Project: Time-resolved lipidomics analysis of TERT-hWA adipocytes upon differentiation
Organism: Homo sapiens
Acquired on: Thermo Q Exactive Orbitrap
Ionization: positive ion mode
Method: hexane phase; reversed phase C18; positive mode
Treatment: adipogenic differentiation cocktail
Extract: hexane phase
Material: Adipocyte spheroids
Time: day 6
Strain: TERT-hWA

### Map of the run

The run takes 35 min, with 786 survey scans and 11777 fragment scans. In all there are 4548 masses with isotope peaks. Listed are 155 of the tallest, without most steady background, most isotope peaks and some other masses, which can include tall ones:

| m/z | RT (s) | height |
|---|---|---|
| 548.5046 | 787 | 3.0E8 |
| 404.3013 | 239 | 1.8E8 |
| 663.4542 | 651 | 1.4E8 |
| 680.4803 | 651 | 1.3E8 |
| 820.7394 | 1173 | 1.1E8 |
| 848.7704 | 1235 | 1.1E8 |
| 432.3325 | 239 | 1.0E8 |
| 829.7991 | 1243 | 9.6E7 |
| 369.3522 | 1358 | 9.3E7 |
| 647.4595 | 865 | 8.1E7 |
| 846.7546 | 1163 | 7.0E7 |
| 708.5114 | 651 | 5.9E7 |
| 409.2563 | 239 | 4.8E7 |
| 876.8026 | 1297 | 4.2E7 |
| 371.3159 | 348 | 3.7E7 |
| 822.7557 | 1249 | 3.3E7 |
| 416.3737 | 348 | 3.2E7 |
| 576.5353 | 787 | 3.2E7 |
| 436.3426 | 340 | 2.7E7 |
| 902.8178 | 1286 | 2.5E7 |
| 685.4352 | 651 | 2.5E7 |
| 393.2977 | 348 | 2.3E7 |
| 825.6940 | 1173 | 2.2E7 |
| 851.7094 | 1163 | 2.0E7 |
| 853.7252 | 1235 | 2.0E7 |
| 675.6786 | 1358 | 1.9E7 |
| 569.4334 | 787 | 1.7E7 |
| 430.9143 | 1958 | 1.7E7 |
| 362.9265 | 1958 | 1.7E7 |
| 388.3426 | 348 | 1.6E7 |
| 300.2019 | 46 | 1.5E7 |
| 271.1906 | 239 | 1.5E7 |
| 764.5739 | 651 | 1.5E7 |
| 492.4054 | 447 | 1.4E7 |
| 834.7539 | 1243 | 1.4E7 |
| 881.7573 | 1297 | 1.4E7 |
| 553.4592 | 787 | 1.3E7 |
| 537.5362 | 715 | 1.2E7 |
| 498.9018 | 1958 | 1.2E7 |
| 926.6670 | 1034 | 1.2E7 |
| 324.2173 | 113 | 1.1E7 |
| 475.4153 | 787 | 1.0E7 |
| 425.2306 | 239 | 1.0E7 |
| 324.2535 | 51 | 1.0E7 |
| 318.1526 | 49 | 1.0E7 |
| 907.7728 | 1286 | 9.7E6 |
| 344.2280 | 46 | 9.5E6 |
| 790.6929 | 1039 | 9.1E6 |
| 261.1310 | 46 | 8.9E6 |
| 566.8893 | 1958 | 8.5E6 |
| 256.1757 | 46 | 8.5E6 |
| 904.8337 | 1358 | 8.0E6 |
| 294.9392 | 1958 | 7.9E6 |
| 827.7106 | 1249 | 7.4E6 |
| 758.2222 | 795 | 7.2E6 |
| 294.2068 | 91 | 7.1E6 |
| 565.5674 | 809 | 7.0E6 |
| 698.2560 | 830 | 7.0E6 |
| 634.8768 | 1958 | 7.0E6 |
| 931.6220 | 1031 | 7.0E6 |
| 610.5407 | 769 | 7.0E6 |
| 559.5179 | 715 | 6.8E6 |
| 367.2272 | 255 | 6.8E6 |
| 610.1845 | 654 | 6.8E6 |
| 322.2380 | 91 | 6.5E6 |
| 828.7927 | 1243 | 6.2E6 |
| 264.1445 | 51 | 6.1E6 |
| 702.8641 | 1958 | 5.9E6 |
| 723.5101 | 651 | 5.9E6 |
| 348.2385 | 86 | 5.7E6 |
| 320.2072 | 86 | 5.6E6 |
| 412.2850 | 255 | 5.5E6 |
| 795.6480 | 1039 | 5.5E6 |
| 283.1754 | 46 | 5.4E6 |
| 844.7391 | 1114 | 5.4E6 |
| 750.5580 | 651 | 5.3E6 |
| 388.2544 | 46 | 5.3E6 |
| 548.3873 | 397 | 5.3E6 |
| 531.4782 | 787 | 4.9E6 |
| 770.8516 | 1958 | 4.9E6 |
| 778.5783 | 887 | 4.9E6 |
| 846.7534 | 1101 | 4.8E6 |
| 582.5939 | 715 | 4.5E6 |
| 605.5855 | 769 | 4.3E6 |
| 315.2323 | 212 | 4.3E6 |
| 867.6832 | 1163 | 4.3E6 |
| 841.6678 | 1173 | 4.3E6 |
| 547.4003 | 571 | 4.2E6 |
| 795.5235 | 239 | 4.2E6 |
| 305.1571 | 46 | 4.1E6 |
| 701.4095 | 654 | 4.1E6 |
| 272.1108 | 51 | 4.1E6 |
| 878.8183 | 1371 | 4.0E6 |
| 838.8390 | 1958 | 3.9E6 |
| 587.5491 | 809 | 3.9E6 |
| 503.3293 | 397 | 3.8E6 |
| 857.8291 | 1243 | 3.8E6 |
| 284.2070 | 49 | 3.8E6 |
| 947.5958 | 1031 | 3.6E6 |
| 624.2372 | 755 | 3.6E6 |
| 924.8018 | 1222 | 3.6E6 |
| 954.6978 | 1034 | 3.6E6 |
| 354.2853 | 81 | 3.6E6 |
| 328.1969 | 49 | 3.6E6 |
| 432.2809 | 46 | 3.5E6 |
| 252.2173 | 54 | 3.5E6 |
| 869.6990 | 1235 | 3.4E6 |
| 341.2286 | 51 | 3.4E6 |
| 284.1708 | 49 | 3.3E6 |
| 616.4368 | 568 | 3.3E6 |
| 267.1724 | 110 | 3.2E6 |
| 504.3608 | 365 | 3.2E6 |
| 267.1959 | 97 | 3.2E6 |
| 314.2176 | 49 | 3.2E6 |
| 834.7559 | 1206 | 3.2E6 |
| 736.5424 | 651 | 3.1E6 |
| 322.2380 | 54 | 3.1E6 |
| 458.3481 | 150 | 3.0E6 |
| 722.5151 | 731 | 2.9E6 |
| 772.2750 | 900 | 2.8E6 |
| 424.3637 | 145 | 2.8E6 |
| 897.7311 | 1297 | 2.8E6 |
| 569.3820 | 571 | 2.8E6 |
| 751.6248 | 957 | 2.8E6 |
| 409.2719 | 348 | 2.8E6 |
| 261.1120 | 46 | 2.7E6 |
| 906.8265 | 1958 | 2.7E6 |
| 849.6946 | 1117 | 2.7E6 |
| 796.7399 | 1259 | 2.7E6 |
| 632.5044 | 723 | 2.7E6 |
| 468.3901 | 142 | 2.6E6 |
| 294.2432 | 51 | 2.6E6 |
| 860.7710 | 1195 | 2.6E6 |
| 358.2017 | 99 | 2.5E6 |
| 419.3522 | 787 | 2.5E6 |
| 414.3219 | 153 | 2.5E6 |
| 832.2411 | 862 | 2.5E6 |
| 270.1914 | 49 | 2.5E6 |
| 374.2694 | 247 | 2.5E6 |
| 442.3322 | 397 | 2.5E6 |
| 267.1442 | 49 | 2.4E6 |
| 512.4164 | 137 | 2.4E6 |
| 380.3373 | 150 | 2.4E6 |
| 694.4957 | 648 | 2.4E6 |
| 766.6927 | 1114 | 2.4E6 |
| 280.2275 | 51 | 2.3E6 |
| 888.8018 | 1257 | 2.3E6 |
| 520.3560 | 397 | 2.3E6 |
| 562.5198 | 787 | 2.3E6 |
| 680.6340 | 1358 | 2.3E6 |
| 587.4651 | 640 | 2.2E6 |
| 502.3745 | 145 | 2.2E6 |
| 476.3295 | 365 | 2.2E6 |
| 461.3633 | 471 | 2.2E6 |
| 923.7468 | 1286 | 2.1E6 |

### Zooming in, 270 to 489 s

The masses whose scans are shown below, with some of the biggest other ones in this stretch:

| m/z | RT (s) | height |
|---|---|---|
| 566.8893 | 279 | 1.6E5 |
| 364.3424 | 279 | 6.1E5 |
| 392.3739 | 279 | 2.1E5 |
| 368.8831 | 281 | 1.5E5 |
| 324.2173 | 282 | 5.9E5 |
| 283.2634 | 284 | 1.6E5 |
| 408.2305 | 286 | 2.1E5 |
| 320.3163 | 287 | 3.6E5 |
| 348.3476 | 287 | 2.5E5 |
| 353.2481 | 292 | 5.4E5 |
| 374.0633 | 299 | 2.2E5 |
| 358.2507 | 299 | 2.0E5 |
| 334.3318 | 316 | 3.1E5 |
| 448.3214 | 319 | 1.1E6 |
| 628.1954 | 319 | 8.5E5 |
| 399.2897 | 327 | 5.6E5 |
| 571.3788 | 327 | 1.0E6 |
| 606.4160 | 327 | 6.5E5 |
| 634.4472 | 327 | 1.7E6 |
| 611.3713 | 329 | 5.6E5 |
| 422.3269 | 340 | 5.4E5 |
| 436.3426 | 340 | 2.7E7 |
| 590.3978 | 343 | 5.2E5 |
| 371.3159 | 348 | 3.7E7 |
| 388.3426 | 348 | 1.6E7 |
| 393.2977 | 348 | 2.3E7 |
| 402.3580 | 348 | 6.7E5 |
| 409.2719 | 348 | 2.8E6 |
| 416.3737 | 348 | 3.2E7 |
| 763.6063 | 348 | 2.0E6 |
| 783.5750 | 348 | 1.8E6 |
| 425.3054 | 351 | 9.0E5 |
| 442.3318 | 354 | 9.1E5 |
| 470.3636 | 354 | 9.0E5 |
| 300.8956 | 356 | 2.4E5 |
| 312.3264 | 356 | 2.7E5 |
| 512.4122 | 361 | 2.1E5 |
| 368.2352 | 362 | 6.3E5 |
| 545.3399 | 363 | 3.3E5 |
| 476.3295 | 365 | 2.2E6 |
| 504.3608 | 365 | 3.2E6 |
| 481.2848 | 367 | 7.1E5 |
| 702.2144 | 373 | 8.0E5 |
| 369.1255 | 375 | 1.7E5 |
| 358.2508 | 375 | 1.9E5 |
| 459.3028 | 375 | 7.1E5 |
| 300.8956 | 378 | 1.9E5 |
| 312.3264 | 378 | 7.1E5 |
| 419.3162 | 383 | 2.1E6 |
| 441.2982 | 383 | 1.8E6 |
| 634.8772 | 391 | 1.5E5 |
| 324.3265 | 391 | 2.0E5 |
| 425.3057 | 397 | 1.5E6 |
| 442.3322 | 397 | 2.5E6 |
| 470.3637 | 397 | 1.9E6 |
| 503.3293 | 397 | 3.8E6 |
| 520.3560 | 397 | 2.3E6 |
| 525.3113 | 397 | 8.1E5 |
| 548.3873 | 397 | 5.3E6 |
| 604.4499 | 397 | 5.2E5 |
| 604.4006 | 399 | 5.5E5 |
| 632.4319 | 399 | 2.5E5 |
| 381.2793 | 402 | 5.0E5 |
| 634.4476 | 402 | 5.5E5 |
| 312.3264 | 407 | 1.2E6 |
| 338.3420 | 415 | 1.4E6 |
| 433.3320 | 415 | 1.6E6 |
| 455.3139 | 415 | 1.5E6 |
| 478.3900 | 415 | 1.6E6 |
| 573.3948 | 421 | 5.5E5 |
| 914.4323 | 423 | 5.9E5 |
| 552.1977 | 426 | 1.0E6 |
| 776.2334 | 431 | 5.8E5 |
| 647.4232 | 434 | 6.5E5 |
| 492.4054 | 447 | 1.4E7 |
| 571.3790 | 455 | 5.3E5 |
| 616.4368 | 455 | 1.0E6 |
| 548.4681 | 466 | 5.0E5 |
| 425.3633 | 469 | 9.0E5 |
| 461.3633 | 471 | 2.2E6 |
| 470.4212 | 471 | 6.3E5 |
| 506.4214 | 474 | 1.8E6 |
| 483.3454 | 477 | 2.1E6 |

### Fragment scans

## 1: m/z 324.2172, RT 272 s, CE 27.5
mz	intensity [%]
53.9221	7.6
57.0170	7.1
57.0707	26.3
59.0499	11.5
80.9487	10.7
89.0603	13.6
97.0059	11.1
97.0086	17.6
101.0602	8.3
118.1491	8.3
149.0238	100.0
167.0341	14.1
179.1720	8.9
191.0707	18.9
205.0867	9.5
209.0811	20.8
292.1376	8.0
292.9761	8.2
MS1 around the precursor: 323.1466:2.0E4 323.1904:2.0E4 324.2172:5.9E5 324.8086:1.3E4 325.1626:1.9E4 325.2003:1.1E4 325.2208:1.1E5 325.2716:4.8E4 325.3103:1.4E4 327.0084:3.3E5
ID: C18H30NO4+; most likely C18H26O4 as [M+NH4]+. No structure assigned. Class: Benzene and substituted derivatives.
Peak formulas, by exact mass:
- 57.0707: C4H9+
- 59.0499: C3H7O+
- 101.0602: C5H9O2+
- 149.0238: C8H5O3+
- 167.0341: C8H7O4+ (C10H23N lost)
- 209.0811: C11H13O4+ (C7H17N lost)

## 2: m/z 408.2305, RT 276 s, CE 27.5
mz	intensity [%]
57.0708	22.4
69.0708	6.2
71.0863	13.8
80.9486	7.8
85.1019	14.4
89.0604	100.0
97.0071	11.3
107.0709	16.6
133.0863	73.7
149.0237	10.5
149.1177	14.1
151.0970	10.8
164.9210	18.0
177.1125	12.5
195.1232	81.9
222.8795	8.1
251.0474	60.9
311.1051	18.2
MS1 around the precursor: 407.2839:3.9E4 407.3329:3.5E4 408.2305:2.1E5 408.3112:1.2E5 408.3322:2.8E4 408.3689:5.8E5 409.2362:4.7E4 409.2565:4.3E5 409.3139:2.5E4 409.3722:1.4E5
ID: By mass alone: 151.0970 C6H15O4+, 149.1177 C7H17O3+, 133.0863 C6H13O3+, 107.0709 C4H11O3+, 89.0604 C4H9O2+, 85.1019 C6H13+, 71.0863 C5H11+. Often a marker: 133.0863 (polyethylene glycol unit), 89.0604 (polyethylene glycol unit); isomers are possible. The spectrum may be mixed.

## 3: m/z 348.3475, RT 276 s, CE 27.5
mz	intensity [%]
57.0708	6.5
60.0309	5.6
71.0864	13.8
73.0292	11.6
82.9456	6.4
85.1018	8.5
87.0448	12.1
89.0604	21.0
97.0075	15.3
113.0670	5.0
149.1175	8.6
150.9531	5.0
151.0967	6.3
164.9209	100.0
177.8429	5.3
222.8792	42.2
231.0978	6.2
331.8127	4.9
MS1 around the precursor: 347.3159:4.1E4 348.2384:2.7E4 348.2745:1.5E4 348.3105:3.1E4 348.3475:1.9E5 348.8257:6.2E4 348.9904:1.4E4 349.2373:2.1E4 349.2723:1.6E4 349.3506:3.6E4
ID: Tentative composition C20H46NO3+. This spectrum alone may not be enough to confirm it. Some main peaks are unassigned, so the spectrum may be mixed.

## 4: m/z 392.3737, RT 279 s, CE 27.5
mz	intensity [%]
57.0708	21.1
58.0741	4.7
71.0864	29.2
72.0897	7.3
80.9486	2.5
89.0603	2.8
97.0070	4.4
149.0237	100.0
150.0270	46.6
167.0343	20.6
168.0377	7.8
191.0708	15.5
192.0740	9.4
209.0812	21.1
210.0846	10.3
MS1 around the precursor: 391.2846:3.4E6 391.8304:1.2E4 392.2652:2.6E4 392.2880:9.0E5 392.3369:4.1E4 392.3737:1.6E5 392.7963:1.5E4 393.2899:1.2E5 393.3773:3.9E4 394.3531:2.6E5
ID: Tentative composition C22H50NO4+. The spectrum may be mixed.

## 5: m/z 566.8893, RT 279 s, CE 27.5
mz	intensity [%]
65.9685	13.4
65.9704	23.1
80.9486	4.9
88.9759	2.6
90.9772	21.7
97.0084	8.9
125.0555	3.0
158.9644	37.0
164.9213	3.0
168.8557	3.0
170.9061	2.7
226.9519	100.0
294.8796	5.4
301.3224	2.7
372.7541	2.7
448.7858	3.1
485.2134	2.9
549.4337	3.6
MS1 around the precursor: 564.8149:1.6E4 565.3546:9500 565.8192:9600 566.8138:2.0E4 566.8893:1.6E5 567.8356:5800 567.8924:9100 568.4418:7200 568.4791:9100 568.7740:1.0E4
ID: Likely salt cluster ion.

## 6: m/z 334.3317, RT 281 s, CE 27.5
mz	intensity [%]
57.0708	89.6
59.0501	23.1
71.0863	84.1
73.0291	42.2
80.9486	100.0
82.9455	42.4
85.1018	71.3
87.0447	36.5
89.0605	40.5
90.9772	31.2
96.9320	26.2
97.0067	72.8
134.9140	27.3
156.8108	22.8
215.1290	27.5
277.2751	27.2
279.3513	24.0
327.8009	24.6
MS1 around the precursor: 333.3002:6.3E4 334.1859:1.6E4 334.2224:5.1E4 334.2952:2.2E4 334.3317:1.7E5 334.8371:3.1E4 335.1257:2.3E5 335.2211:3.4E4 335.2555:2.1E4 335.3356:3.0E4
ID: By mass alone: 89.0605 C4H9O2+, 87.0447 C4H7O2+, 85.1018 C6H13+, 73.0291 C3H5O2+, 71.0863 C5H11+. Often a marker: 89.0605 (polyethylene glycol unit); isomers are possible.

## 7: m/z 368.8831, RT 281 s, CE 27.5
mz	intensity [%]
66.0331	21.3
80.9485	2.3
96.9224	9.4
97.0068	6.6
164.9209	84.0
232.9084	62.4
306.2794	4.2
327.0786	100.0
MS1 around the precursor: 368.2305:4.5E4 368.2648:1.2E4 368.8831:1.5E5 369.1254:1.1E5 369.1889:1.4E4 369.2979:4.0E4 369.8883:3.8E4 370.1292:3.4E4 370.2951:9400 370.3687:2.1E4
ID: Likely inorganic or metal-containing ion. The spectrum may be mixed.

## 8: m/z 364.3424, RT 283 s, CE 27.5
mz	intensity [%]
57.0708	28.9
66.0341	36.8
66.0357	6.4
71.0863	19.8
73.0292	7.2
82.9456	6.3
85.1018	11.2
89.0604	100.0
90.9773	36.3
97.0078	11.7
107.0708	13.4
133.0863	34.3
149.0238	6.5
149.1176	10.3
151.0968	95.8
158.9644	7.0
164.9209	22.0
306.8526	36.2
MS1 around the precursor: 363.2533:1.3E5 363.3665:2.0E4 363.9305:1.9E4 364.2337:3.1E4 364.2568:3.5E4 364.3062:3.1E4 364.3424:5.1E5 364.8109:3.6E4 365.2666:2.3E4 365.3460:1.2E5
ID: Tentative composition C20H46NO4+.
Peak formulas, by exact mass:
- 57.0708: C4H9+
- 71.0863: C5H11+
- 73.0292: C3H5O2+
- 85.1018: C6H13+
- 107.0708: C4H11O3+
- 149.1176: C7H17O3+
- 151.0968: C6H15O4+

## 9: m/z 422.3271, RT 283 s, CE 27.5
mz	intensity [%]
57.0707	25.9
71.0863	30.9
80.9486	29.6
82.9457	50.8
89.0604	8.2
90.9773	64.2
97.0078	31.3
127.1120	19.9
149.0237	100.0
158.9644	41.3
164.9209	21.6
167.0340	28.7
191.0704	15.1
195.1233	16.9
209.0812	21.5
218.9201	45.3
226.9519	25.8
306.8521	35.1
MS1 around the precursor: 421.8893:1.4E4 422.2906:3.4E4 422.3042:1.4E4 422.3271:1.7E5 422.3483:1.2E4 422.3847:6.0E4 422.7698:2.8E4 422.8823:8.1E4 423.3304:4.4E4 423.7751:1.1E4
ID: C25H44NO4+; most likely C25H40O4 as [M+NH4]+. No structure assigned. Some main peaks are unassigned, so the spectrum may be mixed. The spectrum may be mixed.

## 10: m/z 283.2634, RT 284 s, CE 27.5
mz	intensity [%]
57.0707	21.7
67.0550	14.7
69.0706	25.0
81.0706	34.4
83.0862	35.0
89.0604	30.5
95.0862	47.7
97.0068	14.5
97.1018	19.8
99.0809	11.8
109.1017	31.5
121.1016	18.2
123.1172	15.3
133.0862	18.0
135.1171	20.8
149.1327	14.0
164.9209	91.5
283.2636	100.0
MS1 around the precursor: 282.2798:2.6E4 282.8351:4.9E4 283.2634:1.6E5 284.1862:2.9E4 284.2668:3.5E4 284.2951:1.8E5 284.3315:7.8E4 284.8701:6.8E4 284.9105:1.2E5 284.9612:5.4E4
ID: C18H35O2+; most likely C18H34O2 as [M+H]+. No structure assigned.
Peak formulas, by exact mass:
- 57.0707: C4H9+
- 67.0550: C5H7+
- 69.0706: C5H9+
- 81.0706: C6H9+
- 83.0862: C6H11+
- 95.0862: C7H11+ (C11H24O2 lost)
- 97.1018: C7H13+ (C11H22O2 lost)
- 99.0809: C6H11O+ (C12H24O lost)
- 109.1017: C8H13+ (C10H22O2 lost)
- 121.1016: C9H13+
- 123.1172: C9H15+ (C9H20O2 lost)
- 135.1171: C10H15+
- 149.1327: C11H17+
- 283.2636: precursor

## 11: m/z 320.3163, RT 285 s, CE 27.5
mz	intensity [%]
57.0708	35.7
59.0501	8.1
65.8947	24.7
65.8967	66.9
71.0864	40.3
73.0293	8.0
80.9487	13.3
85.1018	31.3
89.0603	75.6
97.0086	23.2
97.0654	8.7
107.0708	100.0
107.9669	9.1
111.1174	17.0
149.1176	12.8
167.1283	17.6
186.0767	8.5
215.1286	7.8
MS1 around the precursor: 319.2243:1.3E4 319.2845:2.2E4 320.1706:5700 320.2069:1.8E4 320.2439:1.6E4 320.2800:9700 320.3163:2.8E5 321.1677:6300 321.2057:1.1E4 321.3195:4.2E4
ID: [M+NH4]+ of C18H38O3; a weak lead is 2-(2-tetradecoxyethoxy)ethanol, CCCCCCCCCCCCCCOCCOCCO or something close to it.
Peak formulas, by exact mass:
- 57.0708: C4H9+
- 59.0501: C3H7O+
- 71.0864: C5H11+
- 73.0293: C3H5O2+
- 85.1018: C6H13+
- 97.0654: C6H9O+
- 107.0708: C4H11O3+
- 111.1174: C8H15+
- 149.1176: C7H17O3+ (C11H25N lost)

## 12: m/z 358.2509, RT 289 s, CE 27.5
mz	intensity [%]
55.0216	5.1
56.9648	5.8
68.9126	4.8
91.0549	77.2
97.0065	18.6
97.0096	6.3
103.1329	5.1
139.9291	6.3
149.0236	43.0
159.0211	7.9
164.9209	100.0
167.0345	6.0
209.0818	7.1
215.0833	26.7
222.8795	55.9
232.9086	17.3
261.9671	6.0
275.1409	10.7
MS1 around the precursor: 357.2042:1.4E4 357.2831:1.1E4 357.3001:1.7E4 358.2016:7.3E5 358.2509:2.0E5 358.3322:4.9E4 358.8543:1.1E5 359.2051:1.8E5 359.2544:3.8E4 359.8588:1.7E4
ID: By mass alone: 149.0236 C8H5O3+, 91.0549 C7H7+. Often a marker: 149.0236 (phthalate), 91.0549 (benzyl or tropylium); isomers are possible. The spectrum may be mixed.

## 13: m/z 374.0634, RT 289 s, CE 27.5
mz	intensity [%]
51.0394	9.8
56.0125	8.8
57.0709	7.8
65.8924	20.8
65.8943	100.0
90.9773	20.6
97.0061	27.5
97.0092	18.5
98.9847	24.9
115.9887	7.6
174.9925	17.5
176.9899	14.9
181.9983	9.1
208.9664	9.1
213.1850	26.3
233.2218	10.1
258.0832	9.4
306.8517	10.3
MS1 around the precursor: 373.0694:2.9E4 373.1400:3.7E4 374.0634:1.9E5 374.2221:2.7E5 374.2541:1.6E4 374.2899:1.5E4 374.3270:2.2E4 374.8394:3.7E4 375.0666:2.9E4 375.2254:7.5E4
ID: Likely inorganic or metal-containing ion. This scan alone may not settle the call. The spectrum may be mixed.

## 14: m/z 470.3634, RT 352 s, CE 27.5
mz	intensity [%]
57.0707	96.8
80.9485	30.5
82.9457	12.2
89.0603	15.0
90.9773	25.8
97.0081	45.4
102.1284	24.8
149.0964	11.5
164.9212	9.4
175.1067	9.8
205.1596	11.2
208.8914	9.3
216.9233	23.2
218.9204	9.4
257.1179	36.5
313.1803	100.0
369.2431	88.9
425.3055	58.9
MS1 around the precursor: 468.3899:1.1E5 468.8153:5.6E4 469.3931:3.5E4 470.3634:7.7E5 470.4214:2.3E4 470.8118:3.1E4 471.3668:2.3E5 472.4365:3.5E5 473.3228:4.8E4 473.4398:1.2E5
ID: Tentative composition C30H48NO3+.
Peak formulas, by exact mass:
- 57.0707: C4H9+
- 149.0964: C10H13O+
- 205.1596: C14H21O+
- 257.1179: C16H17O3+
- 313.1803: C20H25O3+ (C10H23N lost)
- 369.2431: C24H33O3+ (C6H15N lost)
- 425.3055: C28H41O3+ (C2H7N lost)

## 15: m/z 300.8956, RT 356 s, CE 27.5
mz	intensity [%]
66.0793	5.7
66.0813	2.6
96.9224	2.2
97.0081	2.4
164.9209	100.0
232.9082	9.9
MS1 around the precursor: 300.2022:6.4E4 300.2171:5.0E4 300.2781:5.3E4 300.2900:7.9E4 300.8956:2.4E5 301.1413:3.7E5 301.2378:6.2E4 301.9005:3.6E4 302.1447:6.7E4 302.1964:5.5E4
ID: Likely inorganic or metal-containing ion. The spectrum may be mixed.

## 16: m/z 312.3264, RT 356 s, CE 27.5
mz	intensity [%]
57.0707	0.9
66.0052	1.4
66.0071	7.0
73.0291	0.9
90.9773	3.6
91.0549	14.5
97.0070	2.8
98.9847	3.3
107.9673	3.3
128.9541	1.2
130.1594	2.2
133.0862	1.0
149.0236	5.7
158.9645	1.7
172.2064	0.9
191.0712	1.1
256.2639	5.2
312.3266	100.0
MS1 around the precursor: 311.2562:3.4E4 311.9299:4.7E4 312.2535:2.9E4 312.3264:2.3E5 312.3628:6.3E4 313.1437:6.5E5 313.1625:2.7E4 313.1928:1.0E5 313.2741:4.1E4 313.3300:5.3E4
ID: Tentative composition C20H42NO+.

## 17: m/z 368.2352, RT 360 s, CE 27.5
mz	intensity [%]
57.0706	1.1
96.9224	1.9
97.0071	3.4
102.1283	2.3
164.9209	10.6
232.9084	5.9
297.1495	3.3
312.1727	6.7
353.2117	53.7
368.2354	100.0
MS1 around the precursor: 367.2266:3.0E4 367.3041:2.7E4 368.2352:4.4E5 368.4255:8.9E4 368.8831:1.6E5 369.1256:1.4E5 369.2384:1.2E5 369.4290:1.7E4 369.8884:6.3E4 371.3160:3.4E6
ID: Candidate ion formulas, none certain: C20H35NO3P+, score 0.23. Neutral losses: C4H8 to 312.1727.

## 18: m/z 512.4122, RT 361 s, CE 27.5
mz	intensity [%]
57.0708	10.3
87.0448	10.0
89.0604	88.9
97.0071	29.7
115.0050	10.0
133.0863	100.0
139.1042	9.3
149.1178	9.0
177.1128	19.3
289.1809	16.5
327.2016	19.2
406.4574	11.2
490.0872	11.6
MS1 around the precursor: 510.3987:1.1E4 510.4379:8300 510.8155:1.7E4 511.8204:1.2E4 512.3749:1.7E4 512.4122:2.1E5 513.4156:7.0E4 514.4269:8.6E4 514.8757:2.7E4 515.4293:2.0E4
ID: By mass alone: 149.1178 C7H17O3+, 133.0863 C6H13O3+, 89.0604 C4H9O2+, 87.0448 C4H7O2+. Often a marker: 133.0863 (polyethylene glycol unit), 89.0604 (polyethylene glycol unit); isomers are possible.

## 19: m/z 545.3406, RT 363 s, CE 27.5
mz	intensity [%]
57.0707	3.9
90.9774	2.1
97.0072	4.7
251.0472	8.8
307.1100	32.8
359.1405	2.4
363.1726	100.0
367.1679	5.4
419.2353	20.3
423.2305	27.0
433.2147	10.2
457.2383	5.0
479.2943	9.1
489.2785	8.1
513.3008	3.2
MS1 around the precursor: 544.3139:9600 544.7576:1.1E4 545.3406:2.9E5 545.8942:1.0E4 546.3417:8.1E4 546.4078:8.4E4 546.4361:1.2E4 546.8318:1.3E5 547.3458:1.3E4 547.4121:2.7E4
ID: Candidate ion formulas, none certain: C32H50O5P+, score 0.17.

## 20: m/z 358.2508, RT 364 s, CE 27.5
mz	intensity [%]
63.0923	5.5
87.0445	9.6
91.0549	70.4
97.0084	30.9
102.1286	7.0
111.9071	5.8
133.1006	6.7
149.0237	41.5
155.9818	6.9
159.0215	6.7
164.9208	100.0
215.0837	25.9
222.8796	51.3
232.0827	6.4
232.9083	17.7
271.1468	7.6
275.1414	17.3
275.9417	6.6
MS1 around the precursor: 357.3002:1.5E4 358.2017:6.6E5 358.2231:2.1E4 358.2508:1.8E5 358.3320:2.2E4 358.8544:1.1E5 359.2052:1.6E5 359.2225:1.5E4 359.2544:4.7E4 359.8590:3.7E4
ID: By mass alone: 102.1286 C6H16N+, 91.0549 C7H7+, 87.0445 C4H7O2+. Often a marker: 91.0549 (benzyl or tropylium); isomers are possible. The spectrum may be mixed.

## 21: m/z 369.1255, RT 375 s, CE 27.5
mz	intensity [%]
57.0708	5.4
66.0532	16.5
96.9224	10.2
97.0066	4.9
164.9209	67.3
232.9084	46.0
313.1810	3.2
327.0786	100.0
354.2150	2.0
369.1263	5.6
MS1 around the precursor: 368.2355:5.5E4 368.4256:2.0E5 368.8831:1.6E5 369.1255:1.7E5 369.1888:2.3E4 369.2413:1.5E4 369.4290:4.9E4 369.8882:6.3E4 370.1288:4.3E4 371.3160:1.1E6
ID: C21H22O4P+; most likely C21H21O4P as [M+H]+. No structure assigned. Some main peaks are unassigned, so the spectrum may be mixed. The spectrum may be mixed.

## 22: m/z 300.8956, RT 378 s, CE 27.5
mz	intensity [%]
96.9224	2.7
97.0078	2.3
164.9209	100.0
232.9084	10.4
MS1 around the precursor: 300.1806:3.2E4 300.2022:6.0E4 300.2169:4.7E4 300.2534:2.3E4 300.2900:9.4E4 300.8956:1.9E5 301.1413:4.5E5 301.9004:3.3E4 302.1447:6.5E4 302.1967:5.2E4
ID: Likely inorganic or metal-containing ion. The spectrum may be mixed.

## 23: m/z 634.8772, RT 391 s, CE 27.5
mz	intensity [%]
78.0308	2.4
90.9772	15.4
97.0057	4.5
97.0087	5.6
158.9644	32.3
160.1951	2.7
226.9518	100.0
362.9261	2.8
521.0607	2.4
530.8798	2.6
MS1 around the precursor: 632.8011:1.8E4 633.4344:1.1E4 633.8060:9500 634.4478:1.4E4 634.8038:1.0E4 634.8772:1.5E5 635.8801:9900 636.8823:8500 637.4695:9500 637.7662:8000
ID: Likely salt cluster ion.

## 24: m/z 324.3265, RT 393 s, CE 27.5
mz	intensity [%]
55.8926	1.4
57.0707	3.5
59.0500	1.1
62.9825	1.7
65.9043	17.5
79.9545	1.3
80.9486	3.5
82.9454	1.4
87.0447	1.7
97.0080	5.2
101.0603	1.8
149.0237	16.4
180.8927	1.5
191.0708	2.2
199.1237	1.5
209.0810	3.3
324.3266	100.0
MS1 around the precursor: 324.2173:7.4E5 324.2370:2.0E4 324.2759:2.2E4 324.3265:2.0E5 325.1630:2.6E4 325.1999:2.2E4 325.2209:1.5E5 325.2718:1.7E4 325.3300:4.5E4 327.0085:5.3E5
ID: Tentative composition C21H42NO+. This spectrum alone may not be enough to confirm it. The spectrum may be mixed.

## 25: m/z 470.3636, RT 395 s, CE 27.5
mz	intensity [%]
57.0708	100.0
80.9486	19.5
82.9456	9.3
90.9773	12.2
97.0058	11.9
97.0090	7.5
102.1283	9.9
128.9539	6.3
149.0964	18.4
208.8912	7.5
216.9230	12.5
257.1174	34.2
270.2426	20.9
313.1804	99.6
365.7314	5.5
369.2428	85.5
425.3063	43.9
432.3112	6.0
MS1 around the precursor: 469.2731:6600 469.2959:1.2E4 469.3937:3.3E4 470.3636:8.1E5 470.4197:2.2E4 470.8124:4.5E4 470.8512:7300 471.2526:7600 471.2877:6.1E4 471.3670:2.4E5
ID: Tentative composition C30H48NO3+.
Peak formulas, by exact mass:
- 57.0708: C4H9+
- 149.0964: C10H13O+
- 257.1174: C16H17O3+
- 313.1804: C20H25O3+ (C10H23N lost)
- 369.2428: C24H33O3+ (C6H15N lost)
- 425.3063: C28H41O3+ (C2H7N lost)

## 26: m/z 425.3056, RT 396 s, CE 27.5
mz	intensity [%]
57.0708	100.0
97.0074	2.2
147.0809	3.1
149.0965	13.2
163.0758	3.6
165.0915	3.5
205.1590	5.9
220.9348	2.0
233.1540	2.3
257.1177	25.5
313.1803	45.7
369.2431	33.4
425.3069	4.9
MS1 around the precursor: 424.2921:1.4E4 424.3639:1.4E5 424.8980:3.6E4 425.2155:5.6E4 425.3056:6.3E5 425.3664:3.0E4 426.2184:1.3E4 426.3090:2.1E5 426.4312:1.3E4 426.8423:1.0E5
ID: Appears at about the same time as scan 25, which has this ion among its fragments, so it may be a piece formed before the scan. Going by this scan only: C28H41O3+; most likely C28H40O3 as [M+H]+. No structure assigned.
Peak formulas, by exact mass:
- 57.0708: C4H9+
- 149.0965: C10H13O+
- 205.1590: C14H21O+
- 257.1177: C16H17O3+ (C12H24 lost)
- 313.1803: C20H25O3+ (C8H16 lost)
- 369.2431: C24H33O3+ (C4H8 lost)
- 425.3069: precursor

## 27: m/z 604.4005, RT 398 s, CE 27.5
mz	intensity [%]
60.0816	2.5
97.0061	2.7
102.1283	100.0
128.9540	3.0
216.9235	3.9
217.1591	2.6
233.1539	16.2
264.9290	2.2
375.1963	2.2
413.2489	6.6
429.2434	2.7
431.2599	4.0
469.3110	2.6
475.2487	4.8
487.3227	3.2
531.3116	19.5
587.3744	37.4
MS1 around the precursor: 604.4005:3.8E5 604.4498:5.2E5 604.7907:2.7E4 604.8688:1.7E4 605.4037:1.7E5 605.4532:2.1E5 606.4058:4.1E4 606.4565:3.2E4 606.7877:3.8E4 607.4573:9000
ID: Candidate ion formulas, none certain: C38H54NO5+, score 0.90. If C38H54NO5+: assigned ions: 587.3744 C38H51O5+, 531.3116 C34H43O5+, 475.2487 C30H35O5+, 413.2489 C29H33O2+, 233.1539 C15H21O2+. Neutral losses: NH3 to 587.3744. The spectrum may be mixed.

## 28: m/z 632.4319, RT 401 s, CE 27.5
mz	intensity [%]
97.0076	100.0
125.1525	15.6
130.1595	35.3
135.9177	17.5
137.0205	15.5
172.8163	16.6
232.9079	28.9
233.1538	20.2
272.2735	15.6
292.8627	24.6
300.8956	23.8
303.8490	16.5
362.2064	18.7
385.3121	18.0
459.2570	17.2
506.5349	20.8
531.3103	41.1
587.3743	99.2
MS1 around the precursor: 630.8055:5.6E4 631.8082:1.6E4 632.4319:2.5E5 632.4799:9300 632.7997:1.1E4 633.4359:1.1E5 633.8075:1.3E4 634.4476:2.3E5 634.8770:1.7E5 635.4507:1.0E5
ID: Neutral losses: C2H7N to 587.3743. By mass alone: 130.1595 C8H20N+.

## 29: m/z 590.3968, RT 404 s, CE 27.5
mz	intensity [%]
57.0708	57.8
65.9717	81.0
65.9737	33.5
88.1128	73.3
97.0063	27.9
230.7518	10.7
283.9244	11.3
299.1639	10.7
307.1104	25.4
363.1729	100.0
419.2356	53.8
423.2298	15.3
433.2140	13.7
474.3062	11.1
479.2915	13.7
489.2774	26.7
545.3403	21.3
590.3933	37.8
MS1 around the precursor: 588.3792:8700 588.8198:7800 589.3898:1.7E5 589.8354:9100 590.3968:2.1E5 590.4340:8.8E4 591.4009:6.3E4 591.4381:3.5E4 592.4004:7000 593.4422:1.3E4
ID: Neutral losses: C2H7N to 545.3403. By mass alone: 88.1128 C5H14N+.

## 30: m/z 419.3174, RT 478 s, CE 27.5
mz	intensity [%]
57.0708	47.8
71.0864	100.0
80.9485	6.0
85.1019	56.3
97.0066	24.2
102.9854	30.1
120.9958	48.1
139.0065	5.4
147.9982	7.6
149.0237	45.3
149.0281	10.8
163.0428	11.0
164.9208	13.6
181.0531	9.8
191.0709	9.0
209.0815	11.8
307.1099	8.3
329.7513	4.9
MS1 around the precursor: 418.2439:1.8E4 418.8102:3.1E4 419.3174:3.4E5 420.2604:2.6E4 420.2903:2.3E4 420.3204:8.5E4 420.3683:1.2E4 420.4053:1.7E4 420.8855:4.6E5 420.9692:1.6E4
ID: [M+H]+ of C26H42O4; a weak lead is Diisononyl phthalate, CC(C)CCCCCCOC(=O)c1ccccc1C(=O)OCCCCCCC(C)C or something close to it. Class: Benzene and substituted derivatives. This scan alone may not settle the call.
Peak formulas, by exact mass:
- 57.0708: C4H9+
- 71.0864: C5H11+
- 85.1019: C6H13+
- 149.0237: C8H5O3+
- 191.0709: C11H11O3+
- 209.0815: C11H13O4+

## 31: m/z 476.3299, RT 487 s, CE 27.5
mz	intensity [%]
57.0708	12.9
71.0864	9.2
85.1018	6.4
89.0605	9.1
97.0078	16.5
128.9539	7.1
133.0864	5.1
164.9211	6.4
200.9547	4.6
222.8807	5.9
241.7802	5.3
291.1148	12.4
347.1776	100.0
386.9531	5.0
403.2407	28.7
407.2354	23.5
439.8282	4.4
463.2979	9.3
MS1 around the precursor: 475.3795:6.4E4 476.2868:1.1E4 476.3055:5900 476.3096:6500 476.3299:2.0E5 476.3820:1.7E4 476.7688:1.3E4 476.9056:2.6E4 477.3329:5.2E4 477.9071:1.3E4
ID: [M+NH4]+ of C28H43O3P; best candidate, uncertain: bis(2,4-ditert-butylphenyl) hydrogen phosphite, CC(C)(C)c1ccc(OP(O)Oc2ccc(C(C)(C)C)cc2C(C)(C)C)c(C(C)(C)C)c1. Class: Benzene and substituted derivatives.
Ranked candidates for C28H43O3P [M+NH4]+:
- bis(2,4-ditert-butylphenyl) hydrogen phosphite, CC(C)(C)c1ccc(OP(O)Oc2ccc(C(C)(C)C)cc2C(C)(C)C)c(C(C)(C)C)c1, p=54%
- none of these, p=46%
Peak formulas, by exact mass:
- 57.0708: C4H9+
- 71.0864: C5H11+
- 85.1018: C6H13+
- 291.1148: C16H20O3P+ (C12H27N lost)
- 347.1776: C20H28O3P+ (C8H19N lost)
- 403.2407: C24H36O3P+ (C4H11N lost)

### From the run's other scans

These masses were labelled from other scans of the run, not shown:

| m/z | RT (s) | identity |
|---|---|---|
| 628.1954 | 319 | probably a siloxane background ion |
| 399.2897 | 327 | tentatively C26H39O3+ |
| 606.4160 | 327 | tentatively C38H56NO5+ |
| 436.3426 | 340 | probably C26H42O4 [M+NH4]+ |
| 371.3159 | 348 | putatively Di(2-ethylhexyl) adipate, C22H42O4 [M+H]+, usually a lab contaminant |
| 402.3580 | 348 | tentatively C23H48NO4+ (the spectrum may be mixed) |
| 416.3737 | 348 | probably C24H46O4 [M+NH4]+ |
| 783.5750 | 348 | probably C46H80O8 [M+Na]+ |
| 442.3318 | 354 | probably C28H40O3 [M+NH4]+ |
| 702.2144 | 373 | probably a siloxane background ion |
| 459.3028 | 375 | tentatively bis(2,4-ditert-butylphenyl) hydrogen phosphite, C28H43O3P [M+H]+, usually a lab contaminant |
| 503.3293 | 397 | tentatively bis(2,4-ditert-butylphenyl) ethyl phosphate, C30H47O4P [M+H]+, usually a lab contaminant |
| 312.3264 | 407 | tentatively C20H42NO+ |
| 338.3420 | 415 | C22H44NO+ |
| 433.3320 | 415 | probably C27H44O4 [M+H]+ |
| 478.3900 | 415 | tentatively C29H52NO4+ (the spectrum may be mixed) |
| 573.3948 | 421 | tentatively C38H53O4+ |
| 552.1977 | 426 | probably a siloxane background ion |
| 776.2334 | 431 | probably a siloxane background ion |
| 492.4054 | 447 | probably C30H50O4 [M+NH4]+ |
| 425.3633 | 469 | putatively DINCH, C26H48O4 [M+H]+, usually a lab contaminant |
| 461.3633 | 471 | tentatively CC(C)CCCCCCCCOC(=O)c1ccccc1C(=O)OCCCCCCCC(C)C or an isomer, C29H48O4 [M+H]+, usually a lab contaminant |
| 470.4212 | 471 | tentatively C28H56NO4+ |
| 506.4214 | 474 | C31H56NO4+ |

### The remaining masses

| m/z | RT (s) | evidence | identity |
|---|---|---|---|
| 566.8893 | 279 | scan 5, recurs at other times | probably a salt cluster ion (perhaps background, or a peak's tail) |
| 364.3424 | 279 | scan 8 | tentatively C20H46NO4+ |
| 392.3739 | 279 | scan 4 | tentatively C22H50NO4+ (the spectrum may be mixed) |
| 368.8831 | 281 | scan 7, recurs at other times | probably an inorganic or metal-containing ion (perhaps background, or a peak's tail) |
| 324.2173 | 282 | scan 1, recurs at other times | probably C18H26O4 [M+NH4]+ (perhaps background, or a peak's tail) |
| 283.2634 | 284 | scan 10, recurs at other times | probably C18H34O2 [M+H]+ (perhaps background, or a peak's tail) |
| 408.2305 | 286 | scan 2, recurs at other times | no label (perhaps background, or a peak's tail) |
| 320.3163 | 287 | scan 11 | tentatively 2-(2-tetradecoxyethoxy)ethanol or an isomer, C18H38O3 [M+NH4]+, usually a lab contaminant |
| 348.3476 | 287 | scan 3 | tentatively C20H46NO3+ (the spectrum may be mixed) |
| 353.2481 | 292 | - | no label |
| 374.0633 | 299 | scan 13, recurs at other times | probably an inorganic or metal-containing ion (perhaps background, or a peak's tail) |
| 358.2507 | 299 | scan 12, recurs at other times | no label (perhaps background, or a peak's tail) |
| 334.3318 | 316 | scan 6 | no label |
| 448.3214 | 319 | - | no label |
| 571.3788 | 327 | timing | probably [M+H-H2O]+ of the molecule that gives 606.4160 (tentatively C38H52O5) |
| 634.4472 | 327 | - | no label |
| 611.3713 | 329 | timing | probably [M+Na]+ of the molecule that gives 606.4160 (tentatively C38H52O5) |
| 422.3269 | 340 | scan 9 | probably C25H40O4 [M+NH4]+ (the spectrum may be mixed) |
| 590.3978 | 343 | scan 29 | no label |
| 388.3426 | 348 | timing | probably [M+NH4]+ of the molecule that gives 371.3159 (putatively Di(2-ethylhexyl) adipate), usually a lab contaminant |
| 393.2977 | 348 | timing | probably [M+Na]+ of the molecule that gives 371.3159 (putatively Di(2-ethylhexyl) adipate), usually a lab contaminant |
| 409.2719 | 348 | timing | probably [M+K]+ of the molecule that gives 371.3159 (putatively Di(2-ethylhexyl) adipate), usually a lab contaminant |
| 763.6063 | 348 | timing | probably [2M+Na]+ of the molecule that gives 371.3159 (putatively Di(2-ethylhexyl) adipate), usually a lab contaminant |
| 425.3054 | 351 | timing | probably [M+H]+ of the molecule that gives 442.3318 (C28H40O3) |
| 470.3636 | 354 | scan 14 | tentatively C30H48NO3+ |
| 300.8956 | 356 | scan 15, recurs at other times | probably an inorganic or metal-containing ion (perhaps background, or a peak's tail) |
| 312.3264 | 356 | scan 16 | tentatively C20H42NO+ |
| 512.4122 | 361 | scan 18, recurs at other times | no label (perhaps background, or a peak's tail) |
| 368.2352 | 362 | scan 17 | no label |
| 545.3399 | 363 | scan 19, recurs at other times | no label (perhaps background, or a peak's tail) |
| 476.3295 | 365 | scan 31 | tentatively bis(2,4-ditert-butylphenyl) hydrogen phosphite, C28H43O3P [M+NH4]+, usually a lab contaminant |
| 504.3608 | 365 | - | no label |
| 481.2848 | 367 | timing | probably [M+Na]+ of the molecule that gives 476.3295 (C28H43O3P), usually a lab contaminant |
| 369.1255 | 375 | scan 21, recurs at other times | probably C21H21O4P [M+H]+ (the spectrum may be mixed) (perhaps background, or a peak's tail) |
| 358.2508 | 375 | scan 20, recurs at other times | no label (perhaps background, or a peak's tail) |
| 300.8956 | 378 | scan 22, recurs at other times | probably an inorganic or metal-containing ion (perhaps background, or a peak's tail) |
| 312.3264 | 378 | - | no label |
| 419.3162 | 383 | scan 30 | tentatively Diisononyl phthalate or an isomer, C26H42O4 [M+H]+, usually a lab contaminant |
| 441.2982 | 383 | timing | probably [M+Na]+ of the molecule that gives 419.3162 (tentatively Diisononyl phthalate or an isomer), usually a lab contaminant |
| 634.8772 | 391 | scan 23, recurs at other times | probably a salt cluster ion (perhaps background, or a peak's tail) |
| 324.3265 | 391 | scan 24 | tentatively C21H42NO+ (the spectrum may be mixed) |
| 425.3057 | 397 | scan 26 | probably C28H40O3 [M+H]+ |
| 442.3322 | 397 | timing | probably [M+NH4]+ of the molecule that gives 425.3057 (C28H40O3) |
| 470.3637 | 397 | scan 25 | tentatively C30H48NO3+ |
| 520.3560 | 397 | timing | probably [M+NH4]+ of the molecule that gives 503.3293 (tentatively bis(2,4-ditert-butylphenyl) ethyl phosphate), usually a lab contaminant |
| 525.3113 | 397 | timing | probably [M+Na]+ of the molecule that gives 503.3293 (tentatively bis(2,4-ditert-butylphenyl) ethyl phosphate), usually a lab contaminant |
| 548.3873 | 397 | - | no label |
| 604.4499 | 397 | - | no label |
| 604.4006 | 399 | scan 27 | no label |
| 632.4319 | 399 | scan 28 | no label |
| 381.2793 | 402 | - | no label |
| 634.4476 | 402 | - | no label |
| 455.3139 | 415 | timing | probably [M+Na]+ of the molecule that gives 433.3320 (C27H44O4) |
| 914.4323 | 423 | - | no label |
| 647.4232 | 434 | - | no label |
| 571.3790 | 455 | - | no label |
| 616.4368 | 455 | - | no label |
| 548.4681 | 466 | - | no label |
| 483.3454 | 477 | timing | probably [M+Na]+ of the molecule that gives 461.3633 (C29H48O4), usually a lab contaminant |

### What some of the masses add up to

- At 327 s, 3 masses probably come from one molecule, C38H52O5: 606.4160 [M+NH4]+, 611.3713 [M+Na]+ and 571.3788 [M+H-H2O]+.
- At 348 s, 5 masses probably come from one molecule, putatively Di(2-ethylhexyl) adipate (C22H42O4), usually a lab contaminant: 371.3159 [M+H]+, 393.2977 [M+Na]+, 388.3426 [M+NH4]+, 409.2719 [M+K]+ and 763.6063 [2M+Na]+.
- At 354 s, 2 masses probably come from one molecule, C28H40O3: 442.3318 [M+NH4]+ and 425.3054 [M+H]+.
- At 365 s, 2 masses probably come from one molecule, tentatively bis(2,4-ditert-butylphenyl) hydrogen phosphite (C28H43O3P), usually a lab contaminant: 476.3295 [M+NH4]+ and 481.2848 [M+Na]+.
- At 383 s, 2 masses probably come from one molecule, tentatively Diisononyl phthalate or an isomer (C26H42O4), usually a lab contaminant: 419.3162 [M+H]+ and 441.2982 [M+Na]+.
- At 397 s, 3 masses probably come from one molecule, tentatively bis(2,4-ditert-butylphenyl) ethyl phosphate (C30H47O4P), usually a lab contaminant: 503.3293 [M+H]+, 525.3113 [M+Na]+ and 520.3560 [M+NH4]+.
- At 397 s, 2 masses probably come from one molecule, C28H40O3: 425.3057 [M+H]+ and 442.3322 [M+NH4]+.
- At 415 s, 2 masses probably come from one molecule, C27H44O4: 433.3320 [M+H]+ and 455.3139 [M+Na]+.
- At 471 s, 2 masses probably come from one molecule, tentatively CC(C)CCCCCCCCOC(=O)c1ccccc1C(=O)OCCCCCCCC(C)C or an isomer (C29H48O4), usually a lab contaminant: 461.3633 [M+H]+ and 483.3454 [M+Na]+.